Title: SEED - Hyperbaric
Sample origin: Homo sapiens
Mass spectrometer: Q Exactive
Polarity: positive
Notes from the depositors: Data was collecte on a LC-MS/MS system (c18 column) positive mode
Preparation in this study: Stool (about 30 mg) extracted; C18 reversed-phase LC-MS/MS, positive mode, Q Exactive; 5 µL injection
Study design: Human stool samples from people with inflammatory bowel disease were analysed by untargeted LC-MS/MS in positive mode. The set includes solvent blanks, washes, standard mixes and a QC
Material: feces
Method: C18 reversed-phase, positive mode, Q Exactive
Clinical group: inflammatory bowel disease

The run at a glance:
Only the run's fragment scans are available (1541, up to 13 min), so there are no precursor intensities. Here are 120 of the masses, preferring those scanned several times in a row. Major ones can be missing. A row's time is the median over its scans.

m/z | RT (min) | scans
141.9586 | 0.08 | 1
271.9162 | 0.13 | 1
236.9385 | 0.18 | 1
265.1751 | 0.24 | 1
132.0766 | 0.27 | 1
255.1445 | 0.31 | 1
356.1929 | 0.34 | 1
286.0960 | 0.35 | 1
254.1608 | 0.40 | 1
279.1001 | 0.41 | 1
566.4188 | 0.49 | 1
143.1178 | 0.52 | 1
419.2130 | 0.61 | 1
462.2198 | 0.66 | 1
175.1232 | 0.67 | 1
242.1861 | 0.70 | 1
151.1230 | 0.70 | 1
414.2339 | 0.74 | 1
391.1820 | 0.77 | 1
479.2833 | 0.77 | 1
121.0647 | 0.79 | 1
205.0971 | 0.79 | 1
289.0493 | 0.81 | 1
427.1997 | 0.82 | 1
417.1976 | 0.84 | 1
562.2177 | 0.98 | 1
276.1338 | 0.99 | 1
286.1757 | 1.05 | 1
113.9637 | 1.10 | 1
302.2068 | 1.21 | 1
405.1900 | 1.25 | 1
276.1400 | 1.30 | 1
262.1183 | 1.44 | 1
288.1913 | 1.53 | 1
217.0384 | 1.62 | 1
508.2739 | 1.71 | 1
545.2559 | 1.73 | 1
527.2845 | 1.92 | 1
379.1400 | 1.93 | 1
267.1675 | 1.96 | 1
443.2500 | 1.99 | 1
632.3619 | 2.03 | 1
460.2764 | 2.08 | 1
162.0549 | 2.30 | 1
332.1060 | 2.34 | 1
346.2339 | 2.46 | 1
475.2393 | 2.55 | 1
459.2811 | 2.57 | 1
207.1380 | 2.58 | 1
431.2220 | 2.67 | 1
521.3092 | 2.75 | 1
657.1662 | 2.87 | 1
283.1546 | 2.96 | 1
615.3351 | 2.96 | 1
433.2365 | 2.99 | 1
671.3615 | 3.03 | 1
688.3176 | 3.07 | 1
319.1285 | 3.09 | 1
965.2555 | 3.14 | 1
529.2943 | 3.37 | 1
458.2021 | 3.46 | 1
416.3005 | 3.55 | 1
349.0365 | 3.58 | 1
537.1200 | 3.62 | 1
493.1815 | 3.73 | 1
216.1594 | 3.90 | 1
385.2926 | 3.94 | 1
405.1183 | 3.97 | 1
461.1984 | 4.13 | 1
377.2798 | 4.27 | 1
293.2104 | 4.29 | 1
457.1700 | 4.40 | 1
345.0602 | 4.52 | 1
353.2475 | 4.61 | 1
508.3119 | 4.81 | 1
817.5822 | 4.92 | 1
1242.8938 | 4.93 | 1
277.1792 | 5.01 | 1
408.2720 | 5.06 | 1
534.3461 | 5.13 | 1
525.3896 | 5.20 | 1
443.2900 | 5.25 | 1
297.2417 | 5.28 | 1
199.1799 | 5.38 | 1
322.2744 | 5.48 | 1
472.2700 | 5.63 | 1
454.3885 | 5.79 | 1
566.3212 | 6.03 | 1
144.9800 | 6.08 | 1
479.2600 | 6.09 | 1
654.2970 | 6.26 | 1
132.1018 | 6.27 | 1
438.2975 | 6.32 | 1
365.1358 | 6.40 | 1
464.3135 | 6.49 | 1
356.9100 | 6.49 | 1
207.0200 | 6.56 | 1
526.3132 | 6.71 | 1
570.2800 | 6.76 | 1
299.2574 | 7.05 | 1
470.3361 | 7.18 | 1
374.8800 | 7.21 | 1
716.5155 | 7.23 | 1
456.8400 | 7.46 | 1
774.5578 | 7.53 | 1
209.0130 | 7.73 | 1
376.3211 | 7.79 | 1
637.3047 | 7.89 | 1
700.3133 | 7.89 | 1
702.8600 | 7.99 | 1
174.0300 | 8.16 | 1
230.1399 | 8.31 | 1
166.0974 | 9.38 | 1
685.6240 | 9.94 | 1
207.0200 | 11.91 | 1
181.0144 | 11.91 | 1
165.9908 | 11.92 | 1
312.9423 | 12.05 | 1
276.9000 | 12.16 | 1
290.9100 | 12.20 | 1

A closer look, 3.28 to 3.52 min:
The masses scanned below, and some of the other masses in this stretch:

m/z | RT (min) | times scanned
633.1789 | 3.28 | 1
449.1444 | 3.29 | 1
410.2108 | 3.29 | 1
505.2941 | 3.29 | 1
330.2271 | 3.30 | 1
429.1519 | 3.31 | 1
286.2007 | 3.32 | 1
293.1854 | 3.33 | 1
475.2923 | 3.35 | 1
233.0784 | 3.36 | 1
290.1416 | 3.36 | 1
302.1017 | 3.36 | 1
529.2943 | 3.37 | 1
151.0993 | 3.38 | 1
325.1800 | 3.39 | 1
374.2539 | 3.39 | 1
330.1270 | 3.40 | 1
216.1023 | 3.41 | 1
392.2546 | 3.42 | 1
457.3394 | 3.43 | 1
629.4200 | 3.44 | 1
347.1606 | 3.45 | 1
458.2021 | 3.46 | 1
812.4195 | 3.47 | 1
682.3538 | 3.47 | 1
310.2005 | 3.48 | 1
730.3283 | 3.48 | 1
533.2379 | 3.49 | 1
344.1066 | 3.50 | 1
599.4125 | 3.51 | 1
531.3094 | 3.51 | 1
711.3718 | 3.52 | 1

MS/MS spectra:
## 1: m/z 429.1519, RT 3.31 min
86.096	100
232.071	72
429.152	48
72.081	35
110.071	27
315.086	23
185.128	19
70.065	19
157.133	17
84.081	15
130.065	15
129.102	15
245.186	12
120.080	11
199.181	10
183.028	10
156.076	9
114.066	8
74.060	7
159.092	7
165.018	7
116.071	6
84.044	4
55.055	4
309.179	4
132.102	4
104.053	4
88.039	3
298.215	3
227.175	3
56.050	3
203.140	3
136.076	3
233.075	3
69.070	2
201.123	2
Low-mass fragments fit 159.092 C10H11N2+, 157.133 C8H17N2O+, 156.076 C6H10N3O2+, 130.065 C9H8N+, 129.102 C6H13N2O+, 120.080 C8H10N+, 116.071 C5H10NO2+, 114.066 C4H8N3O+, 110.071 C5H8N3+, 86.096 C5H12N+, 84.081 C5H10N+, 74.060 C3H8NO+, 72.081 C4H10N+, 70.065 C4H8N+. Commonly read as 130.065 (indole methylene), 110.071 (histidine immonium), 86.096 (leucine or isoleucine immonium), though other structures fit.

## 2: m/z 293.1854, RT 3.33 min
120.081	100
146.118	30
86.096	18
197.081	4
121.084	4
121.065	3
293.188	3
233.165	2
Ion C16H25N2O3+, likely [M+H]+ of C16H24N2O3; structure open. Confidence 0.99. Likely class: Carboxylic acids and derivatives.
Annotated peaks: 293.188: precursor; 146.118: C7H16NO2+; 120.081: C8H10N+; 86.096: C5H12N+
Candidates for C16H24N2O3 [M+H]+, with the chance of each: COC(=O)C(CC(C)C)NC(=O)C(N)Cc1ccccc1 0.46; COC(=O)C(Cc1ccccc1)NC(=O)C(N)CC(C)C 0.07; CCC(C)C(NC(=O)C(N)Cc1ccccc1)C(=O)OC (in silico) 0.03; none of these 0.44

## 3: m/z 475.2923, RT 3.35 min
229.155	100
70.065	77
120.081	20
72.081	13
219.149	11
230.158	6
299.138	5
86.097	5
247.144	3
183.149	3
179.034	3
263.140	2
Ion C25H39N4O5+, likely [M+H]+ of C25H38N4O5; structure open. Confidence 1.00. Likely class: Polypeptides.
Annotated peaks: 299.138: C17H19N2O3+; 229.155: C11H21N2O3+; 219.149: C13H19N2O+; 120.081: C8H10N+; 86.097: C5H12N+; 72.081: C4H10N+; 70.065: C4H8N+
Candidates for C25H38N4O5 [M+H]+, with the chance of each: CCC(C)C(NC(=O)C1CCCN1C(=O)C(Cc1ccccc1)NC(=O)C(N)C(C)C)C(=O)O (in silico) 0.08; CC(C)CC(NC(=O)C1CCCN1C(=O)C(Cc1ccccc1)NC(=O)C(N)C(C)C)C(=O)O (in silico) 0.07; none of these 0.85

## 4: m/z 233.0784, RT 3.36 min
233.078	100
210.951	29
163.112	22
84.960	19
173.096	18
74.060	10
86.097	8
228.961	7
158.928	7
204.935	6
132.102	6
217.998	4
Reads as inorganic or metal-containing ion. A better scan would help confirm this. Confidence 0.78.

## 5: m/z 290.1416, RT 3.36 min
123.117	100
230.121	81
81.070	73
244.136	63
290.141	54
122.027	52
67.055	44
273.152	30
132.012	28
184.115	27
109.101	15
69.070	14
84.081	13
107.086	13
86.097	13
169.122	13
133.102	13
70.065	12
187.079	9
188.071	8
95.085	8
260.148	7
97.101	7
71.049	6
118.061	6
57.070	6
Ion C13H24NO4S+, likely [M+H]+ of C13H23NO4S; structure open. Confidence 0.86. Likely class: Carboxylic acids and derivatives.
Annotated peaks: 290.141: precursor; 244.136: C12H22NO2S+; 230.121: C11H20NO2S+; 187.079: C9H15O2S+; 184.115: C10H18NS+; 169.122: C10H17O2+; 133.102: C10H13+; 132.012: C4H6NO2S+; 123.117: C9H15+; 122.027: C3H8NO2S+; 109.101: C8H13+; 107.086: C8H11+; 97.101: C7H13+; 95.085: C7H11+; 86.097: C5H12N+; 84.081: C5H10N+; 81.070: C6H9+; 71.049: C4H7O+; 70.065: C4H8N+; 69.070: C5H9+; 67.055: C5H7+; 57.070: C4H9+

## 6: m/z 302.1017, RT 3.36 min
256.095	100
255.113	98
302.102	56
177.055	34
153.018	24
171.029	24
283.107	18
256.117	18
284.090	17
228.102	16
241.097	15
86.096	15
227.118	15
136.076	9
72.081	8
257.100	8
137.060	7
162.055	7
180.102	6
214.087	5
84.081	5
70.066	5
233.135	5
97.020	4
Mass differences fit C2H2O3 to 228.102. Low-mass fragments fit 136.076 C8H10NO+, 86.096 C5H12N+, 84.081 C5H10N+, 72.081 C4H10N+. Commonly read as 86.096 (leucine or isoleucine immonium), though other structures fit.

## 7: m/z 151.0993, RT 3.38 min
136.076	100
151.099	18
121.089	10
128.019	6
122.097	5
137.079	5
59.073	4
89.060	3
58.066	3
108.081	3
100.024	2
Low-mass fragments fit 136.076 C8H10NO+, 122.097 C8H12N+. Commonly read as 136.076 (tyrosine immonium), though other structures fit.

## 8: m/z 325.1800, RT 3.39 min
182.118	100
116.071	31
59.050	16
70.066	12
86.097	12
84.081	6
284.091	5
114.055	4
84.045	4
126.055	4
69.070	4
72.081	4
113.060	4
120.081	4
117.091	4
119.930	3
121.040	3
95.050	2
Low-mass fragments fit 116.071 C5H10NO2+, 86.097 C5H12N+, 84.081 C5H10N+, 70.066 C4H8N+, 59.050 C3H7O+.

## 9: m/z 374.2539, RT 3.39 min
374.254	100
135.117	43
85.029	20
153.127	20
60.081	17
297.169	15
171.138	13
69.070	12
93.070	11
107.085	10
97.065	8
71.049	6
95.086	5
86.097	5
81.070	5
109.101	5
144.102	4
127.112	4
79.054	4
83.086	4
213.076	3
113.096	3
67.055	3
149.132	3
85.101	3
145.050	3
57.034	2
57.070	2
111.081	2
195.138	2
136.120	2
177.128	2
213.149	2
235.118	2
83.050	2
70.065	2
Level 3: CAR 12:1;O2 | C19H35NO6 | [M+H]+. The places of the oxygens and of any double bond are not determined.
Annotated peaks: 374.254: precursor; 297.169: C16H25O5+; 235.118: C10H19O6+; 213.149: C12H21O3+; 195.138: C12H19O2+; 177.128: C12H17O+; 171.138: C10H19O2+; 153.127: C10H17O+; 149.132: C11H17+; 145.050: C6H9O4+; 144.102: C7H14NO2+; 135.117: C10H15+; 127.112: C8H15O+; 113.096: C7H13O+; 111.081: C7H11O+; 109.101: C8H13+; 107.085: C8H11+; 97.065: C6H9O+; 95.086: C7H11+; 93.070: C7H9+; 86.097: C5H12N+; 85.101: C6H13+; 85.029: C4H5O2+; 83.086: C6H11+; 83.050: C5H7O+; 81.070: C6H9+; 79.054: C6H7+; 71.049: C4H7O+; 69.070: C5H9+; 67.055: C5H7+; 60.081: C3H10N+; 57.070: C4H9+; 57.034: C3H5O+

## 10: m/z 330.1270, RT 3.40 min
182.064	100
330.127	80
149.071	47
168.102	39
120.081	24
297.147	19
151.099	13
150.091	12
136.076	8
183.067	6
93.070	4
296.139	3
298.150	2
Ufiprazole, C17H19N3O2S, [M+H]+, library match (level 2). SMILES COc1ccc2nc(SCc3ncc(C)c(OC)c3C)[nH]c2c1. Class: Organoheterocyclic compounds > Benzimidazoles.
Annotated peaks: 330.127: precursor; 297.147: C17H19N3O2+•; 182.064: C9H12NOS+ (piece *SCc1ncc(C)c(OC)c1C); 168.102: C9H14NO2+; 151.099: C9H13NO+•; 150.091: C9H12NO+ (piece *Cc1ncc(C)c(OC)c1C); 149.071: C8H9N2O+ (piece *c1nc2ccc(OC)cc2[nH]1); 136.076: C8H10NO+ (piece *c1ncc(C)c(OC)c1C); 120.081: C8H10N+

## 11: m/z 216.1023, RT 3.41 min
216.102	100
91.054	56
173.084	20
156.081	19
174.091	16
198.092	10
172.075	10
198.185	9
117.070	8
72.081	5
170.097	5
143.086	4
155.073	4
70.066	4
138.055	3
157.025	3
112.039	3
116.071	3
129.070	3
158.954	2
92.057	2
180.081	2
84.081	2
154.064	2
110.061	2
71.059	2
Ion formula C13H14NO2+; adduct and structure open. Confidence 0.99.
Annotated peaks: 216.102: precursor; 198.092: C13H12NO+; 180.081: C13H10N+; 174.091: C11H12NO+; 173.084: C11H11NO+•; 172.075: C11H10NO+; 170.097: C12H12N+; 156.081: C11H10N+; 143.086: C11H11+; 138.055: C7H8NO2+; 129.070: C10H9+; 117.070: C9H9+; 116.071: C5H10NO2+; 112.039: C5H6NO2+; 91.054: C7H7+; 70.066: C4H8N+

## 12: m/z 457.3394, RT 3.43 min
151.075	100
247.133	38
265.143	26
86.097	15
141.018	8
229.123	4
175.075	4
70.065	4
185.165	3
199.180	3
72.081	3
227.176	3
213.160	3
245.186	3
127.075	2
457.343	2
Ion C23H45N4O5+, likely [M+H]+ of C23H44N4O5; structure open. A better scan would help confirm this. Confidence 0.84.
Annotated peaks: 457.343: precursor; 247.133: C15H19O3+; 229.123: C15H17O2+; 175.075: C11H11O2+; 151.075: C9H11O2+; 141.018: C6H5O4+; 86.097: C5H12N+

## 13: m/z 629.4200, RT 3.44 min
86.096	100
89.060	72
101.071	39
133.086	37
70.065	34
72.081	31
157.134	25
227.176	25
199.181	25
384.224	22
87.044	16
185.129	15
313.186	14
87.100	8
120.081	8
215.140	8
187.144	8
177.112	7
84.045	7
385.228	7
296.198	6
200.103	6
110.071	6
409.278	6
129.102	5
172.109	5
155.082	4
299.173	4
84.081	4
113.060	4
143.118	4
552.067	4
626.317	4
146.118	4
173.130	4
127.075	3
Ion C30H57N6O8+, likely [M+H]+ of C30H56N6O8; structure open. A better scan would help confirm this. Confidence 0.81.
Annotated peaks: 384.224: C17H30N5O5+; 227.176: C12H23N2O2+; 215.140: C10H19N2O3+; 200.103: C8H14N3O3+; 199.181: C11H23N2O+; 187.144: C9H19N2O2+; 185.129: C9H17N2O2+; 157.134: C8H17N2O+; 155.082: C7H11N2O2+; 143.118: C7H15N2O+; 129.102: C6H13N2O+; 120.081: C8H10N+; 113.060: C6H9O2+; 110.071: C5H8N3+; 101.071: C4H9N2O+; 87.044: C4H7O2+; 86.096: C5H12N+; 84.081: C5H10N+; 84.045: C4H6NO+; 72.081: C4H10N+; 70.065: C4H8N+

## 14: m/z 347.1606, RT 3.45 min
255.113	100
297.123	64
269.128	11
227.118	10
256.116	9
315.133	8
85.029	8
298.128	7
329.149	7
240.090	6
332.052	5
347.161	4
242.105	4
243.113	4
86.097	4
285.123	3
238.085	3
Ion C18H23N2O5+, likely [M+H]+ of C18H22N2O5; structure open. Confidence 0.81.
Annotated peaks: 347.161: precursor; 329.149: C18H21N2O4+; 315.133: C17H19N2O4+; 297.123: C17H17N2O3+; 269.128: C16H17N2O2+; 255.113: C15H15N2O2+; 227.118: C14H15N2O+; 85.029: C4H5O2+

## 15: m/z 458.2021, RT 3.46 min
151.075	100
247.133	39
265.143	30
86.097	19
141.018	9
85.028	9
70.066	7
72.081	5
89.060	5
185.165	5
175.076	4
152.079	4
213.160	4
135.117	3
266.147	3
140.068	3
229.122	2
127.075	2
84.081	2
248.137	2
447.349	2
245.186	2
Ion C21H32NO10+, likely [M+NH4]+ of C21H28O10; structure open. Confidence 0.94.
Annotated peaks: 265.143: C15H21O4+; 247.133: C15H19O3+; 175.076: C11H11O2+; 151.075: C9H11O2+; 141.018: C6H5O4+; 89.060: C4H9O2+; 85.028: C4H5O2+
Candidates for C21H28O10 [M+NH4]+, with the chance of each: gamma-CEHC glucuronide, Cc1c(OC2OC(C(=O)O)C(O)C(O)C2O)cc2c(c1C)OC(C)(CCC(=O)O)CC2 0.21; none of these 0.79

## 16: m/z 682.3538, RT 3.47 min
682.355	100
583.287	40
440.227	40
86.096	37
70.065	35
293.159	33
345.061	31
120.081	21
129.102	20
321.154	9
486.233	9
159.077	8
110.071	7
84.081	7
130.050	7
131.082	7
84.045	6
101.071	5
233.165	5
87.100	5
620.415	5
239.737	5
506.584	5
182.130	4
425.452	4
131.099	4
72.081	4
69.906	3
Ion C32H49N7NaO8+, likely [M+Na]+ of C32H49N7O8; structure open. Confidence 0.84. Likely class: Polypeptides. This ion alone may not settle the call.
Annotated peaks: 682.355: precursor; 233.165: C14H21N2O+; 131.082: C5H11N2O2+; 130.050: C5H8NO3+; 129.102: C6H13N2O+; 120.081: C8H10N+; 110.071: C5H8N3+; 101.071: C4H9N2O+; 86.096: C5H12N+; 84.081: C5H10N+; 84.045: C4H6NO+; 72.081: C4H10N+; 70.065: C4H8N+

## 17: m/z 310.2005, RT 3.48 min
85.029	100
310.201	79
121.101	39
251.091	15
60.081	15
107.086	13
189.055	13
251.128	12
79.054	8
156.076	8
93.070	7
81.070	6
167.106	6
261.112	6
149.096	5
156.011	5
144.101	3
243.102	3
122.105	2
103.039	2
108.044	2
Lipid: CAR 10:3 (C17H27NO4, [M+H]+).
Annotated peaks: 310.201: precursor; 251.128: C14H19O4+; 167.106: C10H15O2+; 149.096: C10H13O+; 121.101: C9H13+; 107.086: C8H11+; 93.070: C7H9+; 85.029: C4H5O2+; 81.070: C6H9+; 79.054: C6H7+; 60.081: C3H10N+

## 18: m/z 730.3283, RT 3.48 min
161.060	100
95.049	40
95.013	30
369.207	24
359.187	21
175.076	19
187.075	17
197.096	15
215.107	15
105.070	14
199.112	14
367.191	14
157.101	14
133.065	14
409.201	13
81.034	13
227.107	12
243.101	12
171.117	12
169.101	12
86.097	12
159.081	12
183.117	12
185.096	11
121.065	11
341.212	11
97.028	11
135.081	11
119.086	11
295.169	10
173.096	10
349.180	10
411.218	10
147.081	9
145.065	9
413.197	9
Tentatively Nomilinic acid glycoside, CC(=O)OC(CC(=O)O)C1(C)C(C(C)(C)O)CC(=O)C2(C)C1CCC(C)(C(OC1OC(CO)C(O)C(O)C1O)c1ccoc1)C21OC1C(=O)O or a related isomer (C34H48O16, [M+NH4]+). Confidence 0.51.
Annotated peaks: 413.197: C24H29O6+; 411.218: C25H31O5+; 369.207: C23H29O4+; 367.191: C23H27O4+; 359.187: C21H27O5+; 349.180: C23H25O3+; 341.212: C22H29O3+; 295.169: C20H23O2+; 243.101: C15H15O3+; 227.107: C15H15O2+; 215.107: C14H15O2+; 199.112: C14H15O+; 197.096: C14H13O+; 187.075: C12H11O2+; 185.096: C13H13O+; 183.117: C14H15+; 175.076: C11H11O2+; 173.096: C12H13O+; 171.117: C13H15+; 169.101: C13H13+; 161.060: C10H9O2+; 159.081: C11H11O+; 157.101: C12H13+; 147.081: C10H11O+; 145.065: C10H9O+; 135.081: C9H11O+; 133.065: C9H9O+; 121.065: C8H9O+; 119.086: C9H11+; 105.070: C8H9+; 97.028: C5H5O2+; 95.049: C6H7O+; 95.013: C5H3O2+; 81.034: C5H5O+
Candidates for C34H48O16 [M+NH4]+, with the chance of each: Nomilinic acid glycoside, CC(=O)OC(CC(=O)O)C1(C)C(C(C)(C)O)CC(=O)C2(C)C1CCC(C)(C(OC1OC(CO)C(O)C(O)C1O)c1ccoc1)C21OC1C(=O)O 0.40; none of these 0.60

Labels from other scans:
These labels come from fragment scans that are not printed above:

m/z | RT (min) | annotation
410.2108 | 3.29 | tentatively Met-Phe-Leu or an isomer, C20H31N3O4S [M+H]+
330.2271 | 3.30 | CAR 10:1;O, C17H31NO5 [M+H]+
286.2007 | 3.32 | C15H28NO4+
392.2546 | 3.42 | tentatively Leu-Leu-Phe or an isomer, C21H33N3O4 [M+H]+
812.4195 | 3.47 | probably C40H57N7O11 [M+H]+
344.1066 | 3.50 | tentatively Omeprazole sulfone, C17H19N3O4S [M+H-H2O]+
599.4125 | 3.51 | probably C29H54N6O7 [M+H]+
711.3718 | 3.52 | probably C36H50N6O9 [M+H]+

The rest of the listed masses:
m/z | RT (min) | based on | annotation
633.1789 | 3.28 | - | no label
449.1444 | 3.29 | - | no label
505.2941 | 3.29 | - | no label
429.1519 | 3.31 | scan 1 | no label
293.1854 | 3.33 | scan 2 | probably C16H24N2O3 [M+H]+
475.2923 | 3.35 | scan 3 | probably C25H38N4O5 [M+H]+
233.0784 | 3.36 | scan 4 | probably an inorganic or metal-containing ion
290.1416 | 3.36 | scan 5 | probably C13H23NO4S [M+H]+
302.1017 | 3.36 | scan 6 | no label
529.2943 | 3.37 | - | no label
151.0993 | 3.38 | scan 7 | no label
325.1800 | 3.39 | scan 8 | no label
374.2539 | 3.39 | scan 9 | CAR 12:1;O2, C19H35NO6 [M+H]+
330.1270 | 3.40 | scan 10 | putatively Ufiprazole, C17H19N3O2S [M+H]+
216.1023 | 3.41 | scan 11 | C13H14NO2+
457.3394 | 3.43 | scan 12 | probably C23H44N4O5 [M+H]+
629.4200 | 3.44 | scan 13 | probably C30H56N6O8 [M+H]+
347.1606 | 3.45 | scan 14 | probably C18H22N2O5 [M+H]+
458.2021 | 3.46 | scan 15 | probably C21H28O10 [M+NH4]+
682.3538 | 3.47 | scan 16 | probably C32H49N7O8 [M+Na]+
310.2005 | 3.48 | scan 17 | CAR 10:3, C17H27NO4 [M+H]+
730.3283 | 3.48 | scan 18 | tentatively Nomilinic acid glycoside or an isomer, C34H48O16 [M+NH4]+
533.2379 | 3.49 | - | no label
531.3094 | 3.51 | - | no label